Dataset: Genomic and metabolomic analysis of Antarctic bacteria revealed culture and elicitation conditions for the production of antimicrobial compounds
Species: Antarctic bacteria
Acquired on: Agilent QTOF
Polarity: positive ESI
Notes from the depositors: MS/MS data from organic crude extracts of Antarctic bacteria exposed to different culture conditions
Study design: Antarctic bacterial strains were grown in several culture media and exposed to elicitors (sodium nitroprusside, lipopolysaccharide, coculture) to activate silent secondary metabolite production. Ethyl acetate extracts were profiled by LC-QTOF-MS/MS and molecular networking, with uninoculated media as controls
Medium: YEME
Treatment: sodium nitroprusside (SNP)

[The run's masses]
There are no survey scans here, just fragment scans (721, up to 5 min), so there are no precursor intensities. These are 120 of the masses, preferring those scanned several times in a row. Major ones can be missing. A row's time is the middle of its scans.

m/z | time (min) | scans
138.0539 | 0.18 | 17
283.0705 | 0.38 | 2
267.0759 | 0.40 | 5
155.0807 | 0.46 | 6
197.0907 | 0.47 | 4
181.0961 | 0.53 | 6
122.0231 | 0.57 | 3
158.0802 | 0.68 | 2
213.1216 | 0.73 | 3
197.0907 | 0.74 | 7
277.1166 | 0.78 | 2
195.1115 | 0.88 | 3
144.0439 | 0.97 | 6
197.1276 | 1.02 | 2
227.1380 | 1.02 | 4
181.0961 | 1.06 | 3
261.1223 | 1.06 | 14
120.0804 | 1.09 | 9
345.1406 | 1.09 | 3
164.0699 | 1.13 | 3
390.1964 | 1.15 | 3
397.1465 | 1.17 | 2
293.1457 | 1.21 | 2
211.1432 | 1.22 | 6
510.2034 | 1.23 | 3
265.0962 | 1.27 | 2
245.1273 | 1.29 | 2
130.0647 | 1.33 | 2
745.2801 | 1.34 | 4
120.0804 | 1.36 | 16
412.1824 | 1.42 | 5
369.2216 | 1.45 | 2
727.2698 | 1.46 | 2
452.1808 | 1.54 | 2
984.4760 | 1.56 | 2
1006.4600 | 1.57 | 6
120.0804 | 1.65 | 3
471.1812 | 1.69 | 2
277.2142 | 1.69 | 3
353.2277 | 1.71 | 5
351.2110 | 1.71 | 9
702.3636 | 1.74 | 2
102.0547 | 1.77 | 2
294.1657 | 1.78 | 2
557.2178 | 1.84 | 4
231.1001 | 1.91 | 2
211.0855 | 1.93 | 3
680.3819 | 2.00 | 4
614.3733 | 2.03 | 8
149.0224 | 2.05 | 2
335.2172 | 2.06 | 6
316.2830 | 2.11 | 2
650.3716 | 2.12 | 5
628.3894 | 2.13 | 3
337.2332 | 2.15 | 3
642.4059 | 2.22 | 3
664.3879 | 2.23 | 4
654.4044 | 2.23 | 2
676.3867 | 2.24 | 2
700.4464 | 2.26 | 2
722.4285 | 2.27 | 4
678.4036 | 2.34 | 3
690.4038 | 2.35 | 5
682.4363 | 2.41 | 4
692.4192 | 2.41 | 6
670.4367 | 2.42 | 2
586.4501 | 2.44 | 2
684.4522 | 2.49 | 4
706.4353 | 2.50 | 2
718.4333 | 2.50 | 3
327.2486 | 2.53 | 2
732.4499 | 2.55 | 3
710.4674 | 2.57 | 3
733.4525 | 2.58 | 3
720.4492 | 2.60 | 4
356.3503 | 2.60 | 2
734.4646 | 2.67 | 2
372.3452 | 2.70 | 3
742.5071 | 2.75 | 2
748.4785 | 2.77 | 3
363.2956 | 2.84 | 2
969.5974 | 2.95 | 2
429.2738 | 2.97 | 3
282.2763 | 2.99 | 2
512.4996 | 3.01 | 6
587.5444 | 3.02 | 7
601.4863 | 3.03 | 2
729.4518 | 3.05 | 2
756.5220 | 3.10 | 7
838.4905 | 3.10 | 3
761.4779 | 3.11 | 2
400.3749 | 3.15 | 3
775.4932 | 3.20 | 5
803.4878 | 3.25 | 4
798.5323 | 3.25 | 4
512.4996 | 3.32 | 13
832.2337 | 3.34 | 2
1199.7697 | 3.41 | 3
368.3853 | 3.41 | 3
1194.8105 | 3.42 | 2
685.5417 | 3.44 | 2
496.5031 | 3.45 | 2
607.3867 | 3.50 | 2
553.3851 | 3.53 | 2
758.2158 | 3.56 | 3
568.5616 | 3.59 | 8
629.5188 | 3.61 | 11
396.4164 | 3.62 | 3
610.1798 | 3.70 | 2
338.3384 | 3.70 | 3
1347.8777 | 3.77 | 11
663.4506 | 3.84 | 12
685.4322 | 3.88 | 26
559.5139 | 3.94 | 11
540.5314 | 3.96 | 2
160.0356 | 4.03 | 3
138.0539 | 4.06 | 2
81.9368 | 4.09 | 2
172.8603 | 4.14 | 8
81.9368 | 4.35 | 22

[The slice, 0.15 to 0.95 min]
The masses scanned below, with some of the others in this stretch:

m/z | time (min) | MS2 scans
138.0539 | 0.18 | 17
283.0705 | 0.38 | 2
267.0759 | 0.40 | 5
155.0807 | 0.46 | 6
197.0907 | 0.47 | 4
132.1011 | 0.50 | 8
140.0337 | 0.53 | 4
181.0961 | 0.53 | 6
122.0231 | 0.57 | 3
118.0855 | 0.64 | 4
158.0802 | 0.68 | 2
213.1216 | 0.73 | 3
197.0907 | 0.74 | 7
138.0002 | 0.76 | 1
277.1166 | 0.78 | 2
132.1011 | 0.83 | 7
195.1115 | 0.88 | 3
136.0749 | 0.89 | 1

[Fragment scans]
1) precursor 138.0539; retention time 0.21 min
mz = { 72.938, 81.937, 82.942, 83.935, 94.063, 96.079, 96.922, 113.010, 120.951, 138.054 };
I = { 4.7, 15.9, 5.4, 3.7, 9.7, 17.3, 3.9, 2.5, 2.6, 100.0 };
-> Ion formula probably C7H8NO2+.

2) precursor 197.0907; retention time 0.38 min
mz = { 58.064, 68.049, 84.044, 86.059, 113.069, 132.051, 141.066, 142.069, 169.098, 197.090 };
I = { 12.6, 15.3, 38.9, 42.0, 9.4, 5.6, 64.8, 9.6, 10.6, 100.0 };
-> The ion is C9H13N2O3+.
Fragment ions: 58.064 C3H8N+; 68.049 C4H6N+; 84.044 C4H6NO+; 86.059 C4H8NO+; 141.066 C6H9N2O2+ (C3H4O lost); 169.098 C8H13N2O2+ (CO lost); 197.090 precursor
Structure candidates, most likely first: CC=C1NC(=O)C2CC(O)CN2C1=O as [M+H]+ (in silico), p=0.11; O=C1NC(CCO)C(=O)N2CC(O)CC12 as [M+H-H2O]+, p=0.05; other, p=0.84

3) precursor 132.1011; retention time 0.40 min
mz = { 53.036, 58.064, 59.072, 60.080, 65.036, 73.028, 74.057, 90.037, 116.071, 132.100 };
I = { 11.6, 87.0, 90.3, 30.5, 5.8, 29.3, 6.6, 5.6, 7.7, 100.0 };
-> The ion is C6H14NO2+. Likely class: Organonitrogen compounds.
Fragment ions: 58.064 C3H8N+ (C3H6O2 lost); 60.080 C3H10N+ (C3H4O2 lost); 73.028 C3H5O2+ (C3H9N lost); 116.071 C5H10NO2+ (CH4 lost); 132.100 precursor
Structure candidates for C6H13NO2 [M+H]+, most likely first: Beta-alanine betaine, C[N+](C)(C)CCC(=O)[O-], p=0.43; other, p=0.57

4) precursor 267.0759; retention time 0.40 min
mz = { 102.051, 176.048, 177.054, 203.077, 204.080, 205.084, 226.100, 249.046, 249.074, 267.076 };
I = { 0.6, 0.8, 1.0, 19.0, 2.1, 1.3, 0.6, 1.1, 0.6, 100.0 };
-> Ion formula probably C10H16N2NaO3S+. A better scan would help confirm this.
Fragment ions: 203.077 C9H12N2NaO2+ (CH4OS lost); 267.076 precursor
Structure candidates for C10H16N2O3S [M+Na]+, most likely first: Cyclo(L-Pro-OMet), C[S+]([O-])CCC1NC(=O)C2CCCN2C1=O, p=0.26; other, p=0.74

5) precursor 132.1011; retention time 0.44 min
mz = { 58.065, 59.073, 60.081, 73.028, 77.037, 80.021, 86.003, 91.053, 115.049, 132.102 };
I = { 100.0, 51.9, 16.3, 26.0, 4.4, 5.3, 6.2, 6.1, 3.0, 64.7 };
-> The ion is C6H14NO2+. Likely class: Organonitrogen compounds.
Fragment ions: 58.065 C3H8N+ (C3H6O2 lost); 60.081 C3H10N+ (C3H4O2 lost); 73.028 C3H5O2+ (C3H9N lost); 132.102 precursor
Structure candidates for C6H13NO2 [M+H]+, most likely first: Beta-alanine betaine, C[N+](C)(C)CCC(=O)[O-], p=0.44; other, p=0.56

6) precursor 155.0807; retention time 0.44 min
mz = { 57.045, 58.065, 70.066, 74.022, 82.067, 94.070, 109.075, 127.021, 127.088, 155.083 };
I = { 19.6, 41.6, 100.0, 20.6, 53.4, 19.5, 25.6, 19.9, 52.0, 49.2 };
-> The ion is C7H11N2O2+.
Fragment ions: 57.045 C2H5N2+ (C5H6O2 lost); 58.065 C3H8N+ (C4H3NO2 lost); 70.066 C4H8N+ (C3H3NO2 lost); 74.022 C2H4NO2+ (C5H7N lost); 109.075 C6H9N2+ (CH2O2 lost); 127.088 C6H11N2O+ (CO lost)
Structure candidates for C7H10N2O2 [M+H]+, most likely first: Cyclo-prolylglycine, O=C1NCC(=O)N2CCCC12, p=0.22; 1,4,5,6,7,8-hexahydro-[1,2]oxazolo[3,4-c]azepin-3-one, O=c1o[nH]c2c1CCCNC2, p=0.06; 3-propan-2-ylidenepiperazine-2,5-dione, CC(C)=C1NC(=O)CNC1=O, p=0.04; other, p=0.68

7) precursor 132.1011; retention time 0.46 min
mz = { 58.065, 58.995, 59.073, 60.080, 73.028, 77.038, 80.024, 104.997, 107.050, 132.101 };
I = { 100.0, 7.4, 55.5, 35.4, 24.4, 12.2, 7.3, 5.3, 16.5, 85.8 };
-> C6H14NO2+; most likely C6H13NO2 as [M+H]+. No structure assigned.
Fragment ions: 58.065 C3H8N+ (C3H6O2 lost); 60.080 C3H10N+ (C3H4O2 lost); 73.028 C3H5O2+ (C3H9N lost); 132.101 precursor
Structure candidates for C6H13NO2 [M+H]+, most likely first: Beta-alanine betaine, C[N+](C)(C)CCC(=O)[O-], p=0.55; other, p=0.45

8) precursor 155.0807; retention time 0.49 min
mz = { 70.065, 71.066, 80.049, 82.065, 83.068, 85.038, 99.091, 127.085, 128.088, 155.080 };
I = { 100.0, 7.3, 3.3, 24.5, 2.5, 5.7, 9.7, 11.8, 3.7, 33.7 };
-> [M+H]+ of C7H10N2O2; probably Cyclo-prolylglycine, O=C1NCC(=O)N2CCCC12 or a near isomer.
Fragment ions: 70.065 C4H8N+ (C3H3NO2 lost); 82.065 C5H8N+ (C2H3NO2 lost); 99.091 C5H11N2+ (C2O2 lost); 127.085 C6H11N2O+ (CO lost); 155.080 precursor

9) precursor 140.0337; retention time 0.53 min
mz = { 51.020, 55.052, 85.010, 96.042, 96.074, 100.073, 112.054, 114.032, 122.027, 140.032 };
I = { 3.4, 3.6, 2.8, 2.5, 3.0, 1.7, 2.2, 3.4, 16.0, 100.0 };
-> The ion is C6H6NO3+.

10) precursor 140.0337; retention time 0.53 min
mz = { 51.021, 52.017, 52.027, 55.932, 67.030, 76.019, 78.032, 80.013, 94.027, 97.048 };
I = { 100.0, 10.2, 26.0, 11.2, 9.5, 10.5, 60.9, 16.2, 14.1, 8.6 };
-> C6H6NO3+; most likely C6H5NO3 as [M+H]+. No structure assigned.
Fragment ions: 51.021 C4H3+ (C2H3NO3 lost); 52.017 C3H2N+ (C3H4O3 lost); 78.032 C5H4N+ (CH2O3 lost); 80.013 C4H2NO+ (C2H4O2 lost)
Structure candidates for C6H5NO3 [M+H]+, most likely first: 6-hydroxynicotinate, O=C(O)c1ccc(=O)[nH]c1, p=0.39; other, p=0.61

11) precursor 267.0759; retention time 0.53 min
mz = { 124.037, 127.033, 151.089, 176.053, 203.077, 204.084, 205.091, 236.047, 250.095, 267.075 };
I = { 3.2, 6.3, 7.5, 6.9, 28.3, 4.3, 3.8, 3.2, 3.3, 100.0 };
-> Ion formula probably C10H16N2NaO3S+. A better scan would help confirm this.
Fragment ions: 127.033 C5H7N2S+; 176.053 C10H10NS+; 203.077 C9H12N2NaO2+ (CH4OS lost); 267.075 precursor
Structure candidates for C10H16N2O3S [M+Na]+, most likely first: Cyclo(L-Pro-OMet), C[S+]([O-])CCC1NC(=O)C2CCCN2C1=O, p=0.26; other, p=0.74

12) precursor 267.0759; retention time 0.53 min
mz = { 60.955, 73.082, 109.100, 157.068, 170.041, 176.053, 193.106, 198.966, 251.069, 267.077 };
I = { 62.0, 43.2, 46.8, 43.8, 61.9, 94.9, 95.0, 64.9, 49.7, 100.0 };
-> Ion formula probably C10H16N2NaO3S+. A better scan would help confirm this.
Fragment ions: 157.068 C8H13OS+; 176.053 C10H10NS+; 267.077 precursor
Structure candidates for C10H16N2O3S [M+Na]+, most likely first: Cyclo(L-Pro-OMet), C[S+]([O-])CCC1NC(=O)C2CCCN2C1=O, p=0.26; other, p=0.74

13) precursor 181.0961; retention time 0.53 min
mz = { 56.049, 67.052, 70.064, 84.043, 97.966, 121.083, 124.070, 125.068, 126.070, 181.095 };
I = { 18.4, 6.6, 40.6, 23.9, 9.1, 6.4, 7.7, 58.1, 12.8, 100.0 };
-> Ion formula probably C9H13N2O2+.

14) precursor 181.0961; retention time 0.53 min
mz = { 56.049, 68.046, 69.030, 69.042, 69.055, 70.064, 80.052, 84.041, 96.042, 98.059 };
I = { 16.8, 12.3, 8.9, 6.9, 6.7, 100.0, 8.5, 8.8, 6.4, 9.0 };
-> Ion formula probably C9H13N2O2+. A better scan would help confirm this.
Fragment ions: 56.049 C3H6N+; 70.064 C4H8N+; 98.059 C5H8NO+ (C4H5NO lost)

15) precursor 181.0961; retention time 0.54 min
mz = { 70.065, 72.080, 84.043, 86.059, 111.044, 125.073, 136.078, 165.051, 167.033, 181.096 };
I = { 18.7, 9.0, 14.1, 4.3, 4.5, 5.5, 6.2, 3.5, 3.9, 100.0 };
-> The ion is C9H13N2O2+.
Fragment ions: 70.065 C4H8N+; 72.080 C4H10N+; 84.043 C4H6NO+ (C5H7NO lost); 86.059 C4H8NO+ (C5H5NO lost); 111.044 C6H7O2+ (C3H6N2 lost); 181.096 precursor

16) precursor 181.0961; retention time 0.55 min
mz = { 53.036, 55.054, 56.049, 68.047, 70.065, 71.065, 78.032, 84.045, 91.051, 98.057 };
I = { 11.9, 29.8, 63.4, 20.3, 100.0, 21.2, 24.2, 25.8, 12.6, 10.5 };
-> Ion formula probably C9H13N2O2+. A better scan would help confirm this.
Fragment ions: 55.054 C4H7+; 56.049 C3H6N+; 70.065 C4H8N+; 84.045 C4H6NO+ (C5H7NO lost); 91.051 C2H7N2O2+ (C7H6 lost)

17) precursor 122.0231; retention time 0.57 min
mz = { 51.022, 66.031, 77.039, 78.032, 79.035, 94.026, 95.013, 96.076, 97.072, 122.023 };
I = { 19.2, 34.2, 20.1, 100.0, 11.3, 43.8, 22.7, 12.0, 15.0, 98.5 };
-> The ion is C6H4NO2+.

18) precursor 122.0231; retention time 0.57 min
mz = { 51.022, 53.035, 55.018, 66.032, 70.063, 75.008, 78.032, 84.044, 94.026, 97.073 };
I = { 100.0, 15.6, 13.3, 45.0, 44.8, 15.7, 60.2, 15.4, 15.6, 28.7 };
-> C6H4NO2+; most likely C6H3NO2 as [M+H]+. No structure assigned.

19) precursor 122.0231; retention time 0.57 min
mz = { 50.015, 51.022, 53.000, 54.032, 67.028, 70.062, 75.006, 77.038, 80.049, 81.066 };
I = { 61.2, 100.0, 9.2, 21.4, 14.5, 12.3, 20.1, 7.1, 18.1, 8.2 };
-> C6H4NO2+; most likely C6H3NO2 as [M+H]+. No structure assigned.
Fragment ions: 51.022 C4H3+ (C2HNO2 lost)
Structure candidates for C6H3NO2 [M+H]+, most likely first: furan-2-carbonyl cyanide, N#CC(=O)c1ccco1, p=0.11; 3,4-didehydropyridine-2-carboxylic acid, O=C(O)c1c#cccn1, p=0.09; 3,7-dioxa-6-azatricyclo[4.3.0.02,4]nona-1,4,8-triene, c1cc2c3c(cn2o1)O3, p=0.04; other, p=0.76

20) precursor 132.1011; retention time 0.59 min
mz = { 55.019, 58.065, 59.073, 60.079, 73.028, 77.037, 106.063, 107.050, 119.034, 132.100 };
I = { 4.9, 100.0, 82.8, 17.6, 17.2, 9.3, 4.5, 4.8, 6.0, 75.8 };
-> C6H14NO2+; most likely C6H13NO2 as [M+H]+. No structure assigned.
Fragment ions: 55.019 C3H3O+; 58.065 C3H8N+ (C3H6O2 lost); 60.079 C3H10N+ (C3H4O2 lost); 73.028 C3H5O2+ (C3H9N lost); 132.100 precursor
Structure candidates for C6H13NO2 [M+H]+, most likely first: Beta-alanine betaine, C[N+](C)(C)CCC(=O)[O-], p=0.55; other, p=0.45

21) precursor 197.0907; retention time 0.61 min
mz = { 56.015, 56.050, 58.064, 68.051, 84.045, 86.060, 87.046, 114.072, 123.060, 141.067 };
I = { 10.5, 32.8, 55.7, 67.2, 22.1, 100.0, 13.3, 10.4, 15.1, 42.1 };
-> C9H13N2O3+; most likely C9H12N2O3 as [M+H]+. No structure assigned.
Fragment ions: 56.050 C3H6N+; 58.064 C3H8N+; 68.051 C4H6N+; 84.045 C4H6NO+; 86.060 C4H8NO+; 141.067 C6H9N2O2+ (C3H4O lost)
Structure candidates for C9H12N2O3 [M+H]+, most likely first: C=CCN1C(=O)N2CCCC2(O)C1=O, p=0.04; C=CCN1C(=O)C2CC(O)CN2C1=O (in silico), p=0.03; C=CC1NC(=O)C2CC(O)CN2C1=O (in silico), p=0.03; O=C1C2CC(O)CN2C(=O)N1C1CC1 (in silico), p=0.03; other, p=0.87

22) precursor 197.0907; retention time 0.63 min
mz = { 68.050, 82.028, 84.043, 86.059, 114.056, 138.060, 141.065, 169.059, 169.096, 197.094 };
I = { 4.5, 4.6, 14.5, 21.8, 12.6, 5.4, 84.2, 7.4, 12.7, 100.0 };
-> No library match. Tentative formulas, best first: C9H13N2O3+, score 0.61. If right, neutral C9H12N2O3, [M+H]+. If C9H13N2O3+: fragments: 169.096 C8H13N2O2+, 169.059 C7H9N2O3+, 141.065 C6H9N2O2+, 114.056 C5H8NO2+, 86.059 C4H8NO+, 84.043 C4H6NO+, 82.028 C4H4NO+, 68.050 C4H6N+. Neutral losses: CO to 169.096.

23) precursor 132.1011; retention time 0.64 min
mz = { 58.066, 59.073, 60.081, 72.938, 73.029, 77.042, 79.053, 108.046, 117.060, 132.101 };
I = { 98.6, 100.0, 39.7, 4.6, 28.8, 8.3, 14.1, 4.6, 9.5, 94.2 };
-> C6H14NO2+; most likely C6H13NO2 as [M+H]+. No structure assigned.
Fragment ions: 58.066 C3H8N+ (C3H6O2 lost); 60.081 C3H10N+ (C3H4O2 lost); 73.029 C3H5O2+ (C3H9N lost); 79.053 C6H7+ (2 H2O + NH3 lost); 132.101 precursor
Structure candidates for C6H13NO2 [M+H]+, most likely first: Beta-alanine betaine, C[N+](C)(C)CCC(=O)[O-], p=0.55; other, p=0.45

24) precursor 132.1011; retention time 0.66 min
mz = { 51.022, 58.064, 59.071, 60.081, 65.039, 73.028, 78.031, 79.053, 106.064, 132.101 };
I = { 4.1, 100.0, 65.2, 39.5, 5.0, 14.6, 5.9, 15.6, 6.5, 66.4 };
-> C6H14NO2+; most likely C6H13NO2 as [M+H]+. No structure assigned.
Fragment ions: 51.022 C4H3+; 58.064 C3H8N+ (C3H6O2 lost); 60.081 C3H10N+ (C3H4O2 lost); 65.039 C5H5+; 73.028 C3H5O2+ (C3H9N lost); 79.053 C6H7+ (2 H2O + NH3 lost); 132.101 precursor
Structure candidates for C6H13NO2 [M+H]+, most likely first: Beta-alanine betaine, C[N+](C)(C)CCC(=O)[O-], p=0.55; other, p=0.45

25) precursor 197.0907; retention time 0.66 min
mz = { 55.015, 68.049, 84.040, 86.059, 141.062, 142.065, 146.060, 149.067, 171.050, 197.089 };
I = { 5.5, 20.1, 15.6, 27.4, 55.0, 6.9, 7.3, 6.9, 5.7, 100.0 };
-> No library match. No formula scored well. Neutral losses: C5H7NO3 to 68.049. Fragments with one fitting formula: 86.059 C4H8NO+.

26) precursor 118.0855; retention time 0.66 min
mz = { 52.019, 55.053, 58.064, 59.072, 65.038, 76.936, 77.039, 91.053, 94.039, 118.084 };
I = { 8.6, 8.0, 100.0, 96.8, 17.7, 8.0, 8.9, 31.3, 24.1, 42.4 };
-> The ion is C5H12NO2+. Likely class: Carboxylic acids and derivatives.
Fragment ions: 52.019 C3H2N+; 55.053 C4H7+ (CH5NO2 lost); 58.064 C3H8N+ (C2H4O2 lost); 65.038 C5H5+ (2 H2O + NH3 lost)

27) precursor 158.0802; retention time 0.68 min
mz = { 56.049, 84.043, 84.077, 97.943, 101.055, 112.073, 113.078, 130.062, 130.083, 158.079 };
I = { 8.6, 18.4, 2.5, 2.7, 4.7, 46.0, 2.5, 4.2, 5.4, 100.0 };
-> The ion is C7H12NO3+. A better scan would help confirm this.

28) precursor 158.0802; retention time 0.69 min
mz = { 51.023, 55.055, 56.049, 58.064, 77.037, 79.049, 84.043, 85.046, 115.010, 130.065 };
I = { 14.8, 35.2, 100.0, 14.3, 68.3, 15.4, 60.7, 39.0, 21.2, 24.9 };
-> C7H12NO3+; most likely C7H11NO3 as [M+H]+. No structure assigned.
Fragment ions: 51.023 C4H3+; 55.055 C4H7+; 56.049 C3H6N+; 58.064 C3H8N+; 77.037 C6H5+; 84.043 C4H6NO+ (C3H6O2 lost)

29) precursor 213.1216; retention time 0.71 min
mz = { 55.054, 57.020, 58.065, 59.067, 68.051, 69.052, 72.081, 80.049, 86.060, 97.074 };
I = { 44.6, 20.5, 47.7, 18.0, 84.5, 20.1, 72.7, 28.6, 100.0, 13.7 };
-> C10H17N2O3+; most likely C10H16N2O3 as [M+H]+. No structure assigned. Likely class: Carboxylic acids and derivatives.
Fragment ions: 55.054 C4H7+; 58.065 C3H8N+; 68.051 C4H6N+; 72.081 C4H10N+; 80.049 C5H6N+; 86.060 C4H8NO+; 97.074 C5H9N2+
Structure candidates for C10H16N2O3 [M+H]+, most likely first: CC(C)C1NC(=O)C2CC(O)CN2C1=O, p=0.49; CC(C)C1NC(=O)C2C(O)CCN2C1=O, p=0.10; other, p=0.41

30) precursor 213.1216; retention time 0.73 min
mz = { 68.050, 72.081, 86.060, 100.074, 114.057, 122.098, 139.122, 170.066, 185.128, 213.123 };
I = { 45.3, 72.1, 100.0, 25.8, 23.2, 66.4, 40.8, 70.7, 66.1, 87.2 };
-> C10H17N2O3+; most likely C10H16N2O3 as [M+H]+. No structure assigned. Likely class: Carboxylic acids and derivatives.
Fragment ions: 68.050 C4H6N+; 72.081 C4H10N+; 86.060 C4H8NO+; 100.074 C5H10NO+; 122.098 C8H12N+ (C2H5NO3 lost); 139.122 C8H15N2+ (C2H2O3 lost); 185.128 C9H17N2O2+ (CO lost); 213.123 precursor
Structure candidates for C10H16N2O3 [M+H]+, most likely first: CC(C)C1NC(=O)C2CC(O)CN2C1=O, p=0.48; CC(C)C1NC(=O)C2C(O)CCN2C1=O, p=0.06; other, p=0.46

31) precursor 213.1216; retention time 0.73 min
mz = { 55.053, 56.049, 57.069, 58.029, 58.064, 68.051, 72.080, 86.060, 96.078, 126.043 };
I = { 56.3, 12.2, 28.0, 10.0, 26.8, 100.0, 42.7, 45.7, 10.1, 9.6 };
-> C10H17N2O3+; most likely C10H16N2O3 as [M+H]+. No structure assigned. Likely class: Carboxylic acids and derivatives.
Fragment ions: 55.053 C4H7+; 56.049 C3H6N+; 57.069 C4H9+; 58.029 C2H4NO+; 58.064 C3H8N+; 68.051 C4H6N+; 72.080 C4H10N+; 86.060 C4H8NO+
Structure candidates for C10H16N2O3 [M+H]+, most likely first: CC(C)C1NC(=O)C2CC(O)CN2C1=O, p=0.49; CC(C)C1NC(=O)C2C(O)CCN2C1=O, p=0.10; other, p=0.41

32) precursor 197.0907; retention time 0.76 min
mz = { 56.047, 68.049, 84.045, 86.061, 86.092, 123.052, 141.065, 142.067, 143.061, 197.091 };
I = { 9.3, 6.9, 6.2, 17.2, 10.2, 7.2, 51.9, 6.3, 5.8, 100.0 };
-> Ion formula probably C9H13N2O3+.
Fragment ions: 68.049 C4H6N+; 84.045 C4H6NO+; 86.061 C4H8NO+; 141.065 C6H9N2O2+ (C3H4O lost); 143.061 C9H7N2+ (3 H2O lost); 197.091 precursor

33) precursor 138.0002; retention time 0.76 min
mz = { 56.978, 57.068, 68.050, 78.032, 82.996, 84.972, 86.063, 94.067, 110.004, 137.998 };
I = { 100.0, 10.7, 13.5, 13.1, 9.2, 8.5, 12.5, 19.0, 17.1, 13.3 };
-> C6H4NOS+; most likely C6H3NOS as [M+H]+. No structure assigned.
Fragment ions: 56.978 C2HS+ (C4H3NO lost); 78.032 C5H4N+ (COS lost); 82.996 C4H3S+ (C2HNO lost)
Structure candidates for C6H3NOS [M+H]+, most likely first: 7-oxa-5-thia-2-azabicyclo[4.3.0]nona-1(6),2,3,8-tetraene, C1=CSc2occc2N=1, p=0.14; 5-formylthiophene-2-carbonitrile, N#Cc1ccc(C=O)s1, p=0.11; other, p=0.75

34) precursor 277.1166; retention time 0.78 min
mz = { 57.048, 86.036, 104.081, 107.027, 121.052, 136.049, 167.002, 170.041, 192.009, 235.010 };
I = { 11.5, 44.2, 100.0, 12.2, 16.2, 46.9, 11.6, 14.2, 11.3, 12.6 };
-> C14H17N2O4+; most likely C14H16N2O4 as [M+H]+. No structure assigned. A better scan would help confirm this.
Structure candidates for C14H16N2O4 [M+H]+, most likely first: cyclo(3-Hydroxy-Pro-Tyr), O=C1NC(Cc2ccc(O)cc2)C(=O)N2CC(O)CC12, p=0.27; other, p=0.73

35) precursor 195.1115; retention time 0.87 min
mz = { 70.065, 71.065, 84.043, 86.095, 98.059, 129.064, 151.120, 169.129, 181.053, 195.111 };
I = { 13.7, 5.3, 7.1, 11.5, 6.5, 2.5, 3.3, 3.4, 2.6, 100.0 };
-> C10H15N2O2+; most likely C10H14N2O2 as [M+H]+. No structure assigned. A better scan would help confirm this.
Fragment ions: 70.065 C4H8N+; 84.043 C4H6NO+; 86.095 C5H12N+; 98.059 C5H8NO+ (C5H7NO lost); 129.064 C5H9N2O2+ (C5H6 lost); 195.111 precursor
Structure candidates for C10H14N2O2 [M+H]+, most likely first: O=C1C2CCCN2C(=O)C2CCCN12, p=0.28; other, p=0.72

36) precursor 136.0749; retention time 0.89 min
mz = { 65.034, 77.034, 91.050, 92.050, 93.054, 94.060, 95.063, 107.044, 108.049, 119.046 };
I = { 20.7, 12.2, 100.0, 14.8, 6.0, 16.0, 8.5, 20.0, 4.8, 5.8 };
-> The ion is C8H10NO+. Some main peaks are unassigned, so the spectrum may be mixed.

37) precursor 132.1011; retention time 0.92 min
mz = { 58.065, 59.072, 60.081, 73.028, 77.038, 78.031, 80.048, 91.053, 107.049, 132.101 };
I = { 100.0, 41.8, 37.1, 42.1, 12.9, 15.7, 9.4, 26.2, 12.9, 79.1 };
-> The ion is C6H14NO2+. A better scan would help confirm this.
Fragment ions: 58.065 C3H8N+ (C3H6O2 lost); 60.081 C3H10N+ (C3H4O2 lost); 73.028 C3H5O2+ (C3H9N lost); 80.048 C5H6N+; 132.101 precursor
Structure candidates, most likely first: (2-hydroxy-3-oxopropyl)-trimethylazanium, C[N+](C)(C)CC(O)C=O as [M]+, p=0.16; Beta-alanine betaine, C[N+](C)(C)CCC(=O)[O-] as [M+H]+, p=0.07; other, p=0.77

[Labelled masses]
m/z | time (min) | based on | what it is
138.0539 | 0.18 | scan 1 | tentatively C7H8NO2+
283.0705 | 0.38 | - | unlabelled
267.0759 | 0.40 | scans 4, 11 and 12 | tentatively C10H16N2NaO3S+
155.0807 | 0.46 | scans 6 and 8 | likely Cyclo-prolylglycine or an isomer, C7H10N2O2 [M+H]+
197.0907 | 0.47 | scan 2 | C9H13N2O3+
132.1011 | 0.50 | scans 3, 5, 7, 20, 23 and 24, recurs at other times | probably C6H13NO2 [M+H]+ (perhaps background, or a peak's tail)
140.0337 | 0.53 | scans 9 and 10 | probably C6H5NO3 [M+H]+
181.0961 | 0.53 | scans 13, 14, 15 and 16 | tentatively C9H13N2O2+
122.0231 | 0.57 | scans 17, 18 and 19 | probably C6H3NO2 [M+H]+
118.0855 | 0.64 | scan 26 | C5H12NO2+
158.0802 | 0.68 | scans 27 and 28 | probably C7H11NO3 [M+H]+
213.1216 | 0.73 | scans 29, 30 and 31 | probably C10H16N2O3 [M+H]+
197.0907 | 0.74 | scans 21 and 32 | probably C9H12N2O3 [M+H]+
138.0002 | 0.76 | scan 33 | probably C6H3NOS [M+H]+
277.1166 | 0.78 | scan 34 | probably C14H16N2O4 [M+H]+
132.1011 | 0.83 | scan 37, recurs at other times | probably C6H14NO2+ (perhaps background, or a peak's tail)
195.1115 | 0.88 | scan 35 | probably C10H14N2O2 [M+H]+
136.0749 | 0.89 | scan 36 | probably C8H10NO+ (the spectrum may be mixed)